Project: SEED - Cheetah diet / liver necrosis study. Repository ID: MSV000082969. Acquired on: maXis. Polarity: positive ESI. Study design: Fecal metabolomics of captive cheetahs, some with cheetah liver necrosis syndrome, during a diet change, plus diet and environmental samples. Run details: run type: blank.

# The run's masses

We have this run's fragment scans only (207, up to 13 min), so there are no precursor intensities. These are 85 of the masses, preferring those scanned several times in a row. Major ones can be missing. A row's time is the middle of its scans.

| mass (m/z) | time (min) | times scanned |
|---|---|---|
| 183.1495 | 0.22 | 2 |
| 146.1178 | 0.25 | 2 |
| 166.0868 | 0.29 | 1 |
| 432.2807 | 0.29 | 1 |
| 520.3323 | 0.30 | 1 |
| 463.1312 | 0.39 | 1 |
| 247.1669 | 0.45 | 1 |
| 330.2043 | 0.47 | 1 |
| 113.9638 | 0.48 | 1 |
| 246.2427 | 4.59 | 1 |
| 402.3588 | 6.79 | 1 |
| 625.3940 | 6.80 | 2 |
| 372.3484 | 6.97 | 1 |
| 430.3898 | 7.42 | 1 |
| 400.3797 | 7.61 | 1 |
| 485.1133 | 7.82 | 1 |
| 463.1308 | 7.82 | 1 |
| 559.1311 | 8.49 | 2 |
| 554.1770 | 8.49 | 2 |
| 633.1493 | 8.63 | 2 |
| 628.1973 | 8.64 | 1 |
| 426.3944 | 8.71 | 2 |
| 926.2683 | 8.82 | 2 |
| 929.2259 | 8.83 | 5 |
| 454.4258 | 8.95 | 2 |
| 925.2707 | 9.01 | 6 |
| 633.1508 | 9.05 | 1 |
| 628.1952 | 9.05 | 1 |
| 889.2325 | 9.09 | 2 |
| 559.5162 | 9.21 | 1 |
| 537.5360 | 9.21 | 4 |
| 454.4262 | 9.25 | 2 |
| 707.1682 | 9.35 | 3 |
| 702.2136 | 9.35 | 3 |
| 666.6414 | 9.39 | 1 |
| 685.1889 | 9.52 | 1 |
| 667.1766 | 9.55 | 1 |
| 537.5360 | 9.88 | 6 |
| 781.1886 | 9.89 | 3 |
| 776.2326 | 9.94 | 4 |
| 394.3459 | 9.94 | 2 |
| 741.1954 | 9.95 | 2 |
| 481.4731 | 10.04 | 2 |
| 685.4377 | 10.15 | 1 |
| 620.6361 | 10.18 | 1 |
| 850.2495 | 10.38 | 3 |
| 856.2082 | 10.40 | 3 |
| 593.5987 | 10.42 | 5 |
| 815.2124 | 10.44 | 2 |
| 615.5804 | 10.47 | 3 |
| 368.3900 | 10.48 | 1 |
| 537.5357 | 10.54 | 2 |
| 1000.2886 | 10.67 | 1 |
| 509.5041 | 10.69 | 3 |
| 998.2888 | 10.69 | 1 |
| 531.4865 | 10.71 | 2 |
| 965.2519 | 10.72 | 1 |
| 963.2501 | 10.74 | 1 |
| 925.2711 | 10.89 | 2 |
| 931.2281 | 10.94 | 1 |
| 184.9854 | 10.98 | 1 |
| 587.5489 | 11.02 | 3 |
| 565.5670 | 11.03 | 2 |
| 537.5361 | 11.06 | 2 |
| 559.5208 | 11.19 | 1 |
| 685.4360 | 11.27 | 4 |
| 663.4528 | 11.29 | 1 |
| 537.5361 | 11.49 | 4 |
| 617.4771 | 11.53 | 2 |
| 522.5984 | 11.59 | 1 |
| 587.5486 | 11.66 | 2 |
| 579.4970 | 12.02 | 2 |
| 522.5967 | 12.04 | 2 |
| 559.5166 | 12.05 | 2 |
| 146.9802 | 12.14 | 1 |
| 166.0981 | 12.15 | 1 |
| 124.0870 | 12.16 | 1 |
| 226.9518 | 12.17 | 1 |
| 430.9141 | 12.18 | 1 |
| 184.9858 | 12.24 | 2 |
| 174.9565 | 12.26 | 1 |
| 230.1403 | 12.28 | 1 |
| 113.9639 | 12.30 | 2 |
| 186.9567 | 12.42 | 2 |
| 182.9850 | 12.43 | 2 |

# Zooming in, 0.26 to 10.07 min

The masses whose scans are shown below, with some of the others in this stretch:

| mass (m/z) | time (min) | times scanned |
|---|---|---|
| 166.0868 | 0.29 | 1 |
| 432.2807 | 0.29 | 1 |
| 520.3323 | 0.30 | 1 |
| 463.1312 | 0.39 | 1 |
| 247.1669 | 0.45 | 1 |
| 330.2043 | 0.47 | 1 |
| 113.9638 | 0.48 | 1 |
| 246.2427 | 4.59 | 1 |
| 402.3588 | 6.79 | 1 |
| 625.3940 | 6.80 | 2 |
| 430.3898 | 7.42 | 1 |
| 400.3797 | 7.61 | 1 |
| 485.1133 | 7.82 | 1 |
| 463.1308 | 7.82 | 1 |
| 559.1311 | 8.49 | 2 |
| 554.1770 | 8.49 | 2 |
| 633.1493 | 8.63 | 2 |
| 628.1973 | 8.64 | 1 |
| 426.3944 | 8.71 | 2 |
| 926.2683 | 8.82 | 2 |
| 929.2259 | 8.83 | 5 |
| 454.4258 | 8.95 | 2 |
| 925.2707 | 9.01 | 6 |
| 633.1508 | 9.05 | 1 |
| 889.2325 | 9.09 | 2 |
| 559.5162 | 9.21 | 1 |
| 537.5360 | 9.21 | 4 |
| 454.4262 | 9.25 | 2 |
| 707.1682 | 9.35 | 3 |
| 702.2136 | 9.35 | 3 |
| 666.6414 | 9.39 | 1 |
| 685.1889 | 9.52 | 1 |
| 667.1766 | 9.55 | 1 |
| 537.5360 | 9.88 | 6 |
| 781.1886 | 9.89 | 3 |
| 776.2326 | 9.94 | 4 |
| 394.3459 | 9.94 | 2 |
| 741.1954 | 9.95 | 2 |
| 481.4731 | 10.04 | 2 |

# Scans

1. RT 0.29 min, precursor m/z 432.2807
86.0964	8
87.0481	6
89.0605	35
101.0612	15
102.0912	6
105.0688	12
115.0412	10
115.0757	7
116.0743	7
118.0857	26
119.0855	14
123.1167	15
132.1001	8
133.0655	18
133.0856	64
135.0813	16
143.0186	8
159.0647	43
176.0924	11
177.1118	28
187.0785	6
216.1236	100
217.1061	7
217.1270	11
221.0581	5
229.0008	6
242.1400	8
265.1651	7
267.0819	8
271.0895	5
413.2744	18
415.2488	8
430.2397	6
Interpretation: Fragment formulas: 216.1236 C10H18NO4+, 133.0856 C6H13O3+. Ion formula probably C18H42NO10+. (p = 0.57)

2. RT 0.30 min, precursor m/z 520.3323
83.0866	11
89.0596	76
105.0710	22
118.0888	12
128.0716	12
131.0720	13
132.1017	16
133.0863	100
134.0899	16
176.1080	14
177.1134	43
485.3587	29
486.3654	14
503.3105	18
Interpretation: Ion formula probably C22H50NO12+. The call may need more than this one scan. (p = 0.68).
Ranked candidates for C22H46O12 [M+NH4]+:
  undecaethylene glycol, OCCOCCOCCOCCOCCOCCOCCOCCOCCOCCOCCO, p=0.51
  something else, p=0.49

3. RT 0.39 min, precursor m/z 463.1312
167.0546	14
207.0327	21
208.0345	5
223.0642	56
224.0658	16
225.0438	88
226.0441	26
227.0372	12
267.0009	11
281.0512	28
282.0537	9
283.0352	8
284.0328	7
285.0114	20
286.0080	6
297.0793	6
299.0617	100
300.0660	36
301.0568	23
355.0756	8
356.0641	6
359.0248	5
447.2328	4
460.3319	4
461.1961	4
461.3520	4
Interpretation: No confident formula. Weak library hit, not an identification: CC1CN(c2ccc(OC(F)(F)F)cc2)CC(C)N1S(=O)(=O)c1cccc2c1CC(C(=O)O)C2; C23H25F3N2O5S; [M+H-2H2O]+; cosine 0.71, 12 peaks.

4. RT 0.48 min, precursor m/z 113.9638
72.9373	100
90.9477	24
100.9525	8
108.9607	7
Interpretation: Likely inorganic or metal-containing ion. (p = 0.80)

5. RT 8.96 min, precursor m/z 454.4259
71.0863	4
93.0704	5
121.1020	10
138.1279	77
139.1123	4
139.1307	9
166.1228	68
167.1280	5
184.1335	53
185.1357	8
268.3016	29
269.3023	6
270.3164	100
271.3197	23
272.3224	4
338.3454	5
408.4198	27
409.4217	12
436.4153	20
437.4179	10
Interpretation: Losses from the precursor: H2O to 436.4153, CH2O2 to 408.4198. Peaks explained: 270.3164 C18H40N+, 166.1228 C10H16NO+, 138.1279 C9H16N+. Tentatively 10-(octadecylamino)-10-oxodecanoic acid, CCCCCCCCCCCCCCCCCCNC(=O)CCCCCCCCC(=O)O or a related isomer (C28H55NO3, [M+H]+). (p = 0.69)

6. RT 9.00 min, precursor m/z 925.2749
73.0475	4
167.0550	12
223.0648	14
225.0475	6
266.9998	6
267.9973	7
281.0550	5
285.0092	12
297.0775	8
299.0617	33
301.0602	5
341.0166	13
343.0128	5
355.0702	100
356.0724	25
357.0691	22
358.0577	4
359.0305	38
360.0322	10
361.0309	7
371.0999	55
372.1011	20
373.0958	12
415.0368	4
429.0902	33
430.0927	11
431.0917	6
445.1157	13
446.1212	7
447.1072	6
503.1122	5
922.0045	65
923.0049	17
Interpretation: Likely siloxane background ion. (p = 0.95)

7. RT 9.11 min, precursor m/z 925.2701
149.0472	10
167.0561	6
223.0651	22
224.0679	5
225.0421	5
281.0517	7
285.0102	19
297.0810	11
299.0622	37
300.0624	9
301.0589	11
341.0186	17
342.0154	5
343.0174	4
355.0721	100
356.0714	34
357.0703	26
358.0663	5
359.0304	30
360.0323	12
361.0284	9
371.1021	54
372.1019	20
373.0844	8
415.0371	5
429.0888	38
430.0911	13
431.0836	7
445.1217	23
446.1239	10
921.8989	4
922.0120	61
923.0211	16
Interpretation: Likely siloxane background ion. (p = 0.95)

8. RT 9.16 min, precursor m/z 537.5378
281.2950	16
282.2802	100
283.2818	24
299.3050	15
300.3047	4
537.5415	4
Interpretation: Fragment formulas: 282.2802 C18H36NO+, 281.2950 C18H37N2+. Tentatively N-[2-(hexadecanoylamino)ethyl]hexadecanamide, CCCCCCCCCCCCCCCC(=O)NCCNC(=O)CCCCCCCCCCCCCCC or a related isomer (C34H68N2O2, [M+H]+). (p = 0.68)

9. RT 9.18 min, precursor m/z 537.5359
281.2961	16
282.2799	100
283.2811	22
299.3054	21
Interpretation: Peaks explained: 299.3054 C18H39N2O+, 282.2799 C18H36NO+, 281.2961 C18H37N2+. Tentatively N-[2-(hexadecanoylamino)ethyl]hexadecanamide, CCCCCCCCCCCCCCCC(=O)NCCNC(=O)CCCCCCCCCCCCCCC or a related isomer (C34H68N2O2, [M+H]+). (p = 0.68) Likely class: Fatty Acyls.

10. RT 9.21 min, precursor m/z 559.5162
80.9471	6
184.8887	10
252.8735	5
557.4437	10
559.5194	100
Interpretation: Comes out with scan 8, and together they fit one molecule, C34H68N2O2, as [M+H]+ there and [M+Na]+ here. That would make the ion C34H68N2NaO2+.

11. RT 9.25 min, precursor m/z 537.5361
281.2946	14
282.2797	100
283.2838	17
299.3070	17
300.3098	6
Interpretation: Assigned product ions: 299.3070 C18H39N2O+, 282.2797 C18H36NO+. Tentatively N-[2-(hexadecanoylamino)ethyl]hexadecanamide, CCCCCCCCCCCCCCCC(=O)NCCNC(=O)CCCCCCCCCCCCCCC or a related isomer (C34H68N2O2, [M+H]+). (p = 0.68) Likely class: Fatty Acyls.

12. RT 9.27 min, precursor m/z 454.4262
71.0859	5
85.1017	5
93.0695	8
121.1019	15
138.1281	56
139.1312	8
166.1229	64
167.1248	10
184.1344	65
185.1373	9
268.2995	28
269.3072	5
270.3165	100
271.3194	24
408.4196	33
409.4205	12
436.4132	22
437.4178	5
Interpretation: Losses from the precursor: CH2O2 to 408.4196. Assigned product ions: 270.3165 C18H40N+, 184.1344 C10H18NO2+, 166.1229 C10H16NO+, 138.1281 C9H16N+. Tentatively 10-(octadecylamino)-10-oxodecanoic acid, CCCCCCCCCCCCCCCCCCNC(=O)CCCCCCCCC(=O)O or a related isomer (C28H55NO3, [M+H]+). (p = 0.69)

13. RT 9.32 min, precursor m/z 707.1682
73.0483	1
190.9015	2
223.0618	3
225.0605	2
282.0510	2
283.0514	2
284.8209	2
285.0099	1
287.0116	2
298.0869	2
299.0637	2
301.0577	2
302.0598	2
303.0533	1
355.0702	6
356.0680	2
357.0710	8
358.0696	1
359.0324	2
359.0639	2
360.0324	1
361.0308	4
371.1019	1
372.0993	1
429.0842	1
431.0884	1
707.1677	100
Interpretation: Likely siloxane background ion. This scan alone may not settle the call. (p = 0.93)

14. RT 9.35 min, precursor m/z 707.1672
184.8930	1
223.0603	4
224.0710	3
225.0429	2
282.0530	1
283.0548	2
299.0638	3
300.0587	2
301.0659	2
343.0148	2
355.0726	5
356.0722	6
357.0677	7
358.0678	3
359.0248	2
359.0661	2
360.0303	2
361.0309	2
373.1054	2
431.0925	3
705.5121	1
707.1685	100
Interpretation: Likely siloxane background ion. This scan alone may not settle the call. (p = 0.92)

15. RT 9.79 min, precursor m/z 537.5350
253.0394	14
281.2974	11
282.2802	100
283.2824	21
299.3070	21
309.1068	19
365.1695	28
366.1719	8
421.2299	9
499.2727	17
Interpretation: Assigned ions: 299.3070 C18H39N2O+, 282.2802 C18H36NO+. Tentatively N-[2-(hexadecanoylamino)ethyl]hexadecanamide, CCCCCCCCCCCCCCCC(=O)NCCNC(=O)CCCCCCCCCCCCCCC or a related isomer (C34H68N2O2, [M+H]+). (p = 0.60)

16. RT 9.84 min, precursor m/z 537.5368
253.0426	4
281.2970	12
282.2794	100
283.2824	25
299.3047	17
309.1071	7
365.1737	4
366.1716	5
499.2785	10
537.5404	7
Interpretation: Tentatively N-[2-(hexadecanoylamino)ethyl]hexadecanamide, CCCCCCCCCCCCCCCC(=O)NCCNC(=O)CCCCCCCCCCCCCCC or a related isomer (C34H68N2O2, [M+H]+). This scan alone may not settle the call. (p = 0.56)

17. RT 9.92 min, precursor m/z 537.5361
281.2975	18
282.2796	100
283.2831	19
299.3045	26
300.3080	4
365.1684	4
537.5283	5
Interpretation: Tentatively N-[2-(hexadecanoylamino)ethyl]hexadecanamide, CCCCCCCCCCCCCCCC(=O)NCCNC(=O)CCCCCCCCCCCCCCC or a related isomer (C34H68N2O2, [M+H]+). This scan alone may not settle the call. (p = 0.56)

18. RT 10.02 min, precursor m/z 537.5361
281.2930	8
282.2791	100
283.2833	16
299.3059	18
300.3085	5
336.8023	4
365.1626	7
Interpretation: Fragment formulas: 299.3059 C18H39N2O+, 282.2791 C18H36NO+. Tentatively N-[2-(hexadecanoylamino)ethyl]hexadecanamide, CCCCCCCCCCCCCCCC(=O)NCCNC(=O)CCCCCCCCCCCCCCC or a related isomer (C34H68N2O2, [M+H]+). (p = 0.65) Likely class: Fatty Acyls.

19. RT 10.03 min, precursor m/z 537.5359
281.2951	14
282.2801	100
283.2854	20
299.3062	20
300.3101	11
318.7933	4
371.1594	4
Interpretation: Ion formula probably C34H69N2O2+. This scan alone may not settle the call. (p = 0.86).
Ranked candidates for C34H68N2O2 [M+H]+:
  N-[2-(hexadecanoylamino)ethyl]hexadecanamide, CCCCCCCCCCCCCCCC(=O)NCCNC(=O)CCCCCCCCCCCCCCC, p=0.35
  2-hexyl-N-[2-(2-hexyldecanoylamino)ethyl]decanamide, CCCCCCCCC(CCCCCC)C(=O)NCCNC(=O)C(CCCCCC)CCCCCCCC, p=0.04
  something else, p=0.61

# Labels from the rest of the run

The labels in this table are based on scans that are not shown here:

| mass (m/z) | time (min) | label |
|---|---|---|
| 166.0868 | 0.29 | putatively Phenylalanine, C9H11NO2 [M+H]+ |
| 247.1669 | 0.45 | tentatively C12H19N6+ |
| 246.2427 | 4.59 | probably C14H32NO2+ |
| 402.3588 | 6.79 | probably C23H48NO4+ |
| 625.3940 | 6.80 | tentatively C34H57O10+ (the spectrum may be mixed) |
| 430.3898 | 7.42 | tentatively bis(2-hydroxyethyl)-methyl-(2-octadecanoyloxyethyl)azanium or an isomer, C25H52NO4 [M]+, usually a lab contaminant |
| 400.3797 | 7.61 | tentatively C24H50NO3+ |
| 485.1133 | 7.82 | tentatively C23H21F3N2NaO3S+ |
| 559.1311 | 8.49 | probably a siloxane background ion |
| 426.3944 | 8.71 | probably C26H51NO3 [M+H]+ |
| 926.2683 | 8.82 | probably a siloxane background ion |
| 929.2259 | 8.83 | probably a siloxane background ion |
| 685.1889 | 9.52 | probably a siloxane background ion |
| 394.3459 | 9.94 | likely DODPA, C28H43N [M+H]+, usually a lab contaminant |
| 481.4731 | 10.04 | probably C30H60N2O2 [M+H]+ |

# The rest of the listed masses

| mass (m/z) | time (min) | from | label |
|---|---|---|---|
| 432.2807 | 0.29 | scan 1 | tentatively C18H42NO10+ |
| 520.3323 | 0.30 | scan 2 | tentatively C22H50NO12+ |
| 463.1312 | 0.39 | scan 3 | unknown |
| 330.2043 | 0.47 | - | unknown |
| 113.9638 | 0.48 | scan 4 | probably an inorganic or metal-containing ion |
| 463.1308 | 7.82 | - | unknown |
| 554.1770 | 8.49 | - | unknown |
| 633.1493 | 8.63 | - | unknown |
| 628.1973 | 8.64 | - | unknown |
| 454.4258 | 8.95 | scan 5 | tentatively 10-(octadecylamino)-10-oxodecanoic acid or an isomer, C28H55NO3 [M+H]+, usually a lab contaminant |
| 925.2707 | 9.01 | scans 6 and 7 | probably a siloxane background ion |
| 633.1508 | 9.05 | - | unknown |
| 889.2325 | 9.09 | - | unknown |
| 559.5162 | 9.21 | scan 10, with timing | probably [M+Na]+ of the molecule that gives 537.5360 (tentatively N-[2-(hexadecanoylamino)ethyl]hexadecanamide or an isomer), usually a lab contaminant |
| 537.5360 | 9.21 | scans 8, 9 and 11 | tentatively N-[2-(hexadecanoylamino)ethyl]hexadecanamide or an isomer, C34H68N2O2 [M+H]+, usually a lab contaminant |
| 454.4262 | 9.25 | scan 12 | tentatively 10-(octadecylamino)-10-oxodecanoic acid or an isomer, C28H55NO3 [M+H]+, usually a lab contaminant |
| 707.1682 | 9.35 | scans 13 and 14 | probably a siloxane background ion |
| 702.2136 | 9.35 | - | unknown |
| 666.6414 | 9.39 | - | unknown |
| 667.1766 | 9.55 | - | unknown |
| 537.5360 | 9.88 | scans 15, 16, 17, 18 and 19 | tentatively N-[2-(hexadecanoylamino)ethyl]hexadecanamide or an isomer, C34H68N2O2 [M+H]+, usually a lab contaminant |
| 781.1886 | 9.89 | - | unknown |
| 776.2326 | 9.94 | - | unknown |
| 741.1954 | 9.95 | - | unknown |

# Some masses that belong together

- At 9.21 min, 2 masses probably come from one molecule, tentatively N-[2-(hexadecanoylamino)ethyl]hexadecanamide or an isomer (C34H68N2O2), usually a lab contaminant: 537.5360 [M+H]+ and 559.5162 [M+Na]+.